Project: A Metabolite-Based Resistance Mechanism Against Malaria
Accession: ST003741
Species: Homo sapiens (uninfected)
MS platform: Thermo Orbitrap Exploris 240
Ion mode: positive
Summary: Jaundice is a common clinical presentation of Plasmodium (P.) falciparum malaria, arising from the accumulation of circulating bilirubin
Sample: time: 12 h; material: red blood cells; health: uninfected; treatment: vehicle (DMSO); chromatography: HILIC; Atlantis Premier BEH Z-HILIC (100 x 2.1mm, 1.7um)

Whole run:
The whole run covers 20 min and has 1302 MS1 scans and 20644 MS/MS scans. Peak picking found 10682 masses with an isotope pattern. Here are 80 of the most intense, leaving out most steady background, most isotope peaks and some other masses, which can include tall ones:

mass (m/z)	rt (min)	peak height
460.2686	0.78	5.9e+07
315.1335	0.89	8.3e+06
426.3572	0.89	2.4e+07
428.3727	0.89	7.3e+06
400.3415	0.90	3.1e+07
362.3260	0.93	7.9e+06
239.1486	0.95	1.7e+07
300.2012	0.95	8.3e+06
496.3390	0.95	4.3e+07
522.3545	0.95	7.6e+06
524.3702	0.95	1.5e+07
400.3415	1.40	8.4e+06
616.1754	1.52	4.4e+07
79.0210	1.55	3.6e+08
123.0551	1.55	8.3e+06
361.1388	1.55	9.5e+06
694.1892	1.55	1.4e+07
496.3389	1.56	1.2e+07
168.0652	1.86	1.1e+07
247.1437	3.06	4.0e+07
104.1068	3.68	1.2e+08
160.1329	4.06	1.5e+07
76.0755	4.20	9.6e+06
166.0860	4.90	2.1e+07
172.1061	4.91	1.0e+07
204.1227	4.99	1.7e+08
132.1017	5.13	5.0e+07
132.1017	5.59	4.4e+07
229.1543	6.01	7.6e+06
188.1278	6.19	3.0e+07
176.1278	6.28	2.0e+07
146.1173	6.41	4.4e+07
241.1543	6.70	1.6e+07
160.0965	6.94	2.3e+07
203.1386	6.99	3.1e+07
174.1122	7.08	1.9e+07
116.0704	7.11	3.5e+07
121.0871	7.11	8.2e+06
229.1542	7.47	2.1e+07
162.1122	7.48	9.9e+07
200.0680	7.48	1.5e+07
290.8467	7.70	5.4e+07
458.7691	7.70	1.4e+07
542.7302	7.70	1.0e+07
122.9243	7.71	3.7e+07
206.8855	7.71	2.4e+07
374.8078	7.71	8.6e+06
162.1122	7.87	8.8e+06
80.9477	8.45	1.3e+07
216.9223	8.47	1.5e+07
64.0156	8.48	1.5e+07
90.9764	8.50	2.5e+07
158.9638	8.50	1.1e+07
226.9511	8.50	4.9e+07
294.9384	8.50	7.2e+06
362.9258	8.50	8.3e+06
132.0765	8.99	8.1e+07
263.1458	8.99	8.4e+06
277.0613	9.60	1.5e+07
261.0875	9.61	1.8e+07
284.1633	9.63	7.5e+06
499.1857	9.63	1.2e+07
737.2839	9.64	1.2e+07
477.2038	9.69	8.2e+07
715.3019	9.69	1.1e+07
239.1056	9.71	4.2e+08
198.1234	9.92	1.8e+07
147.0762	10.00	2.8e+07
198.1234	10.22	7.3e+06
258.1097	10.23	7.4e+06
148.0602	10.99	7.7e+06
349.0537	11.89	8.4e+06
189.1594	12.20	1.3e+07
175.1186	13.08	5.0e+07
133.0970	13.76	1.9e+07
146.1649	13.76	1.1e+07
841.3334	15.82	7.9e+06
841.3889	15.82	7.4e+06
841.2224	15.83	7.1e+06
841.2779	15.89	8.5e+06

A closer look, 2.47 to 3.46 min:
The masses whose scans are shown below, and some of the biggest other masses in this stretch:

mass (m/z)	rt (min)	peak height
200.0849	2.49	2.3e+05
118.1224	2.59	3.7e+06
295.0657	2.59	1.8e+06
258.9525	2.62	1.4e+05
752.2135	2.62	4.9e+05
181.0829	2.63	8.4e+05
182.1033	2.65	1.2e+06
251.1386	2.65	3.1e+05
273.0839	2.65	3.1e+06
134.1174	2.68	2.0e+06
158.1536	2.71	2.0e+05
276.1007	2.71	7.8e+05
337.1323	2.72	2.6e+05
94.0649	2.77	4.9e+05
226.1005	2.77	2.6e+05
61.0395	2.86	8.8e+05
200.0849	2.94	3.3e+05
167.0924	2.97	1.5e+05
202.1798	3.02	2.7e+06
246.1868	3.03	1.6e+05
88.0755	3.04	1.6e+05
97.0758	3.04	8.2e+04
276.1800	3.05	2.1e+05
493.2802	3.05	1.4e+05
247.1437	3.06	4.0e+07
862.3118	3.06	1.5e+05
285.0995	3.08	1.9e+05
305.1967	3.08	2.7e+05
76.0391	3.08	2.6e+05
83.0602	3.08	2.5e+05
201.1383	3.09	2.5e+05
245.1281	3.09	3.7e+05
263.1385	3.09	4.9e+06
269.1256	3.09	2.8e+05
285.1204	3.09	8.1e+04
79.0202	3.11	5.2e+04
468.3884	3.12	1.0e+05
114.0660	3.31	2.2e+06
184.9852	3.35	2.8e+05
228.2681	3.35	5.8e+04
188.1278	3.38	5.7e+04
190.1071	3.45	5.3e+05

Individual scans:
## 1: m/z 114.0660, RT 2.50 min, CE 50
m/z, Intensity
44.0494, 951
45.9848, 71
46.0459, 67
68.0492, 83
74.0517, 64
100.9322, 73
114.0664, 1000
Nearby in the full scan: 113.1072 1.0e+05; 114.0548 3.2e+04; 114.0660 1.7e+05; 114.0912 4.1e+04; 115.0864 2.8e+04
Ion C4H8N3O+, likely [M+H]+ of C4H7N3O; structure open.
Fragment ions: 44.0494: C2H6N+ | 114.0664: C4H8N3O+ precursor
Candidates for C4H7N3O [M+H]+, with the chance of each: Creatinine, CN1CC(=O)NC1=N, p=0.34 | other, p=0.66

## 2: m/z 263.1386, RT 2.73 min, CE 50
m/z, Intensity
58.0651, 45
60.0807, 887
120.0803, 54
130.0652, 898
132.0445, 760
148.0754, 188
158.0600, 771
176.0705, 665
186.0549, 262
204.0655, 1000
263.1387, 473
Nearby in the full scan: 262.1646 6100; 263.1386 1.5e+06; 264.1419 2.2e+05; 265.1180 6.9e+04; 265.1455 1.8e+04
The ion is C14H19N2O3+.
Fragment ions: 58.0651: C3H8N+ | 60.0807: C3H10N+ | 120.0803: C8H10N+ | 130.0652: C9H8N+ | 132.0445: C8H6NO+ | 148.0754: C9H10NO+ | 158.0600: C10H8NO+ | 176.0705: C10H10NO2+ | 186.0549: C11H8NO2+ | 204.0655: C11H10NO3+ | 263.1387: C14H19N2O3+ precursor

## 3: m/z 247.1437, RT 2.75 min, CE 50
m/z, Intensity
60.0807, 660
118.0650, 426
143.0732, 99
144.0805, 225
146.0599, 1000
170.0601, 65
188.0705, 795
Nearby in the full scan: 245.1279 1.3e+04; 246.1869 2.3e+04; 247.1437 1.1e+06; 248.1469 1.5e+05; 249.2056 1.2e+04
[M+H]+, C14H18N2O2, C[N+](C)(C)C(Cc1c[nH]c2ccccc12)C(=O)[O-], Hypaphorine [level 2].
Fragment ions: 60.0807: C3H10N+ protonated trimethylamine | 118.0650: C8H8N+ (piece *c1c[nH]c2ccccc12) | 144.0805: C10H10N+ | 146.0599: C9H8NO+ | 170.0601: C11H8NO+ | 188.0705: C11H10NO2+

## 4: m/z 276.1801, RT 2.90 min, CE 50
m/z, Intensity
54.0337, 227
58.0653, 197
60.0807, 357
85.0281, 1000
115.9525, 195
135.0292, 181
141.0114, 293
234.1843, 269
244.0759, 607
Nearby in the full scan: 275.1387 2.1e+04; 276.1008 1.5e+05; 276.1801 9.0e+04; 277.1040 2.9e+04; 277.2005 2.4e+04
The ion is C13H26NO5+.
Fragment ions: 54.0337: C3H4N+ | 58.0653: C3H8N+ | 60.0807: C3H10N+ | 85.0281: C4H5O2+ | 135.0292: C4H7O5+

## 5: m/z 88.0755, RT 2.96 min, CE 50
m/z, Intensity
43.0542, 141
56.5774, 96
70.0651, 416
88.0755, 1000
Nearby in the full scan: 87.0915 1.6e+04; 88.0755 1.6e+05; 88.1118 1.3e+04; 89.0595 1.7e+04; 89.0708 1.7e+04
Ion C4H10NO+, likely [M+H]+ of C4H9NO; structure open. This scan alone may not settle the call.
Fragment ions: 43.0542: C3H7+ | 70.0651: C4H8N+ | 88.0755: C4H10NO+ precursor
Candidates for C4H9NO [M+H]+, with the chance of each: 3-aminobutan-2-one, CC(=O)C(C)N, p=0.22 | 3-methylazetidin-3-ol, CC1(O)CNC1, p=0.03 | other, p=0.75

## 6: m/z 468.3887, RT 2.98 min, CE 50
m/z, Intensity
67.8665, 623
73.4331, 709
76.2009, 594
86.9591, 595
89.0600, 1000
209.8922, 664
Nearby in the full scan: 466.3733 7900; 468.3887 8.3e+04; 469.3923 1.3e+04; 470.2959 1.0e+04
Ion C24H54NO7+, likely [M+NH4]+ of C24H50O7; structure open. Some main peaks are unassigned, so the spectrum may be mixed.

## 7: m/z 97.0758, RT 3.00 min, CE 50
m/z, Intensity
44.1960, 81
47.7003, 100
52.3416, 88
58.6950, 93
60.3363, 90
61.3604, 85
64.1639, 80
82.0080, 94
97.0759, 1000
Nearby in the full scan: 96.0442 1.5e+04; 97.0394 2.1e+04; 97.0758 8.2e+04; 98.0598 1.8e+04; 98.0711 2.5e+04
The ion is C5H9N2+. This scan alone may not settle the call.

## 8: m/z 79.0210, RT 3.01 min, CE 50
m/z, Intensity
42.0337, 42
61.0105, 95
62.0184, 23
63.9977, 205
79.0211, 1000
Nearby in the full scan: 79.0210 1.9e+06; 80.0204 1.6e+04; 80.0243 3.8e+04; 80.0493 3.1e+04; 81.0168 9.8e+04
[M+H]+ of C2H6OS, probably Dimethyl sulfoxide, C[S+](C)[O-].
Fragment ions: 61.0105: C2H5S+ | 79.0211: C2H7OS+ precursor
Candidates for C2H6OS [M+H]+, with the chance of each: Dimethyl sulfoxide, C[S+](C)[O-], p=0.77 | other, p=0.23

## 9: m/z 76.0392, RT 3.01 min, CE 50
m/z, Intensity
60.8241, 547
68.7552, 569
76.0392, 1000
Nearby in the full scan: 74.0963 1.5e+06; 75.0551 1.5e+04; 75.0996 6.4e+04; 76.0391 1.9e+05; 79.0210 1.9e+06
Tentative composition C2H6NO2+. This scan alone may not settle the call. Some main peaks are unassigned, so the spectrum may be mixed.

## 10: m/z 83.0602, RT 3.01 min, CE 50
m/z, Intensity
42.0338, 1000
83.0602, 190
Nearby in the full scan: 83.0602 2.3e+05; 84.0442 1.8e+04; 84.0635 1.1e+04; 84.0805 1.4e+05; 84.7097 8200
The ion is C4H7N2+. This scan alone may not settle the call.
Fragment ions: 42.0338: C2H4N+ | 83.0602: C4H7N2+ precursor

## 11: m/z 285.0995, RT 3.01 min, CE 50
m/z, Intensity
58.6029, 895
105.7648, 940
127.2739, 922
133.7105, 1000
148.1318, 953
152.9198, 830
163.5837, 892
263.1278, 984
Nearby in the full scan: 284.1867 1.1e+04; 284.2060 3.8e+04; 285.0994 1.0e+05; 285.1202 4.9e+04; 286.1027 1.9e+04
This mass peaks at the same time as that of scan 3, and together they fit one molecule, C14H18N2O2, as [M+H]+ there and [M+K]+ here. The ion is then C14H18KN2O2+.

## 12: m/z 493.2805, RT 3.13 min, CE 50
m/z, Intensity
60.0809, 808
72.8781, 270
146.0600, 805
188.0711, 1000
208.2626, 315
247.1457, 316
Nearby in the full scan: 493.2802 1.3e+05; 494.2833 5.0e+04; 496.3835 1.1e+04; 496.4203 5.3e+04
This mass peaks at the same time as that of scan 3, and the two masses fit one molecule, C14H18N2O2, as [M+H]+ there and [2M+H]+ here. So this ion is probably C28H37N4O4+.
Fragment ions: 60.0809: C3H10N+ | 146.0600: C9H8NO+ | 188.0711: C11H10NO2+

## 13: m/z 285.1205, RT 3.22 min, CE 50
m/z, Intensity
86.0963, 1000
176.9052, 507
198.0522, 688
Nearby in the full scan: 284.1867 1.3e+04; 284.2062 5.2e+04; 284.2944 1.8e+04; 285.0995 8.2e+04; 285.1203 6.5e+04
The ion is C14H18N2NaO3+. Another ion of the same compound would help confirm this.
Fragment ions: 86.0963: C5H12N+ | 198.0522: C10H9NNaO2+

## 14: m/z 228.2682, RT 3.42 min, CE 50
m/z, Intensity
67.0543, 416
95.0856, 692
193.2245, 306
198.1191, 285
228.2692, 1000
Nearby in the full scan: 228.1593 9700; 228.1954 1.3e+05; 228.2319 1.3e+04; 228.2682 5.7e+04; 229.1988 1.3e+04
The ion is C15H34N+. The spectrum may be mixed.

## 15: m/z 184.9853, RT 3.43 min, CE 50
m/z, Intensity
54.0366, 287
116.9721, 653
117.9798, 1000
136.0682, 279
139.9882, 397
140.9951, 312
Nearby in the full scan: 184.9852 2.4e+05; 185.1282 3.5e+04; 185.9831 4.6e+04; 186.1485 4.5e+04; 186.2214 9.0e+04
Likely inorganic or metal-containing ion.

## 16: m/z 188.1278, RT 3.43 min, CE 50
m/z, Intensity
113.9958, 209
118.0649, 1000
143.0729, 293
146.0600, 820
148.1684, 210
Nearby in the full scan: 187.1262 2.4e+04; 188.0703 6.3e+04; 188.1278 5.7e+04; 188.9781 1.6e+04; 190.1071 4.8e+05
Tentative composition C9H18NO3+. This scan alone may not settle the call. Some main peaks are unassigned, so the spectrum may be mixed. The spectrum may be mixed.

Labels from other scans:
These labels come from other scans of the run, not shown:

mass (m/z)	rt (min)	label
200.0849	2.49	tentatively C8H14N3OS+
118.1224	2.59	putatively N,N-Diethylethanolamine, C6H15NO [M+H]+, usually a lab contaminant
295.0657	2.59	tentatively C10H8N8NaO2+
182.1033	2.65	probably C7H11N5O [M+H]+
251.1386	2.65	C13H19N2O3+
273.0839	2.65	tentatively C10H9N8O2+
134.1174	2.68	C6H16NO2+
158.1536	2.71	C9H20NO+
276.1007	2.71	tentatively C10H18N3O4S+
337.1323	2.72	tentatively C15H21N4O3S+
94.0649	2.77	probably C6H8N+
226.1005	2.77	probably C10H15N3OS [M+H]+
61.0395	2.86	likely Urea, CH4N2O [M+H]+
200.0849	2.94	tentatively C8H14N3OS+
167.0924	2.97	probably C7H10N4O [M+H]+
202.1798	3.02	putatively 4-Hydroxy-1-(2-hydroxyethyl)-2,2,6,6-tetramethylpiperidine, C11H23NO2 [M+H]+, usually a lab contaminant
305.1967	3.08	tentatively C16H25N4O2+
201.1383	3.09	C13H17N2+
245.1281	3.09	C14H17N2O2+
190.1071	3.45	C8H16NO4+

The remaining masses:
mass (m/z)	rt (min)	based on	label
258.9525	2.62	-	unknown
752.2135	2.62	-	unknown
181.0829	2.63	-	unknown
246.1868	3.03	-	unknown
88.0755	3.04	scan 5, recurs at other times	probably C4H9NO [M+H]+ (perhaps background, or a peak's tail)
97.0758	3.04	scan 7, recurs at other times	probably C5H9N2+ (perhaps background, or a peak's tail)
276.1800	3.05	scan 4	C13H26NO5+
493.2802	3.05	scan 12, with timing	probably [2M+H]+ of the molecule that gives 247.1437 (putatively Hypaphorine)
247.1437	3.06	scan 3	putatively Hypaphorine, C14H18N2O2 [M+H]+
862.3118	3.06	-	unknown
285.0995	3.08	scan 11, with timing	probably [M+K]+ of the molecule that gives 247.1437 (putatively Hypaphorine)
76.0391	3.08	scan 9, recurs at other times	tentatively C2H6NO2+ (the spectrum may be mixed) (perhaps background, or a peak's tail)
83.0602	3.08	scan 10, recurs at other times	probably C4H7N2+ (perhaps background, or a peak's tail)
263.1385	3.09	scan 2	C14H19N2O3+
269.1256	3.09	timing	probably [M+Na]+ of the molecule that gives 247.1437 (putatively Hypaphorine)
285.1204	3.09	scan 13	probably C14H18N2NaO3+
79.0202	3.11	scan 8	likely Dimethyl sulfoxide, C2H6OS [M+H]+, usually a lab contaminant
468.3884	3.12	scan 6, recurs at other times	probably C24H50O7 [M+NH4]+ (the spectrum may be mixed) (perhaps background, or a peak's tail)
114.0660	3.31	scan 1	probably C4H7N3O [M+H]+
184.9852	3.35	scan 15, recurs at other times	probably an inorganic or metal-containing ion (perhaps background, or a peak's tail)
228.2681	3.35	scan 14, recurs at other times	probably C15H34N+ (the spectrum may be mixed) (perhaps background, or a peak's tail)
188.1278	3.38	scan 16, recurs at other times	tentatively C9H18NO3+ (the spectrum may be mixed) (perhaps background, or a peak's tail)

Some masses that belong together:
- At 3.06 min, 4 masses probably come from one molecule, putatively Hypaphorine (C14H18N2O2): 247.1437 [M+H]+, 269.1256 [M+Na]+, 285.0995 [M+K]+ and 493.2802 [2M+H]+.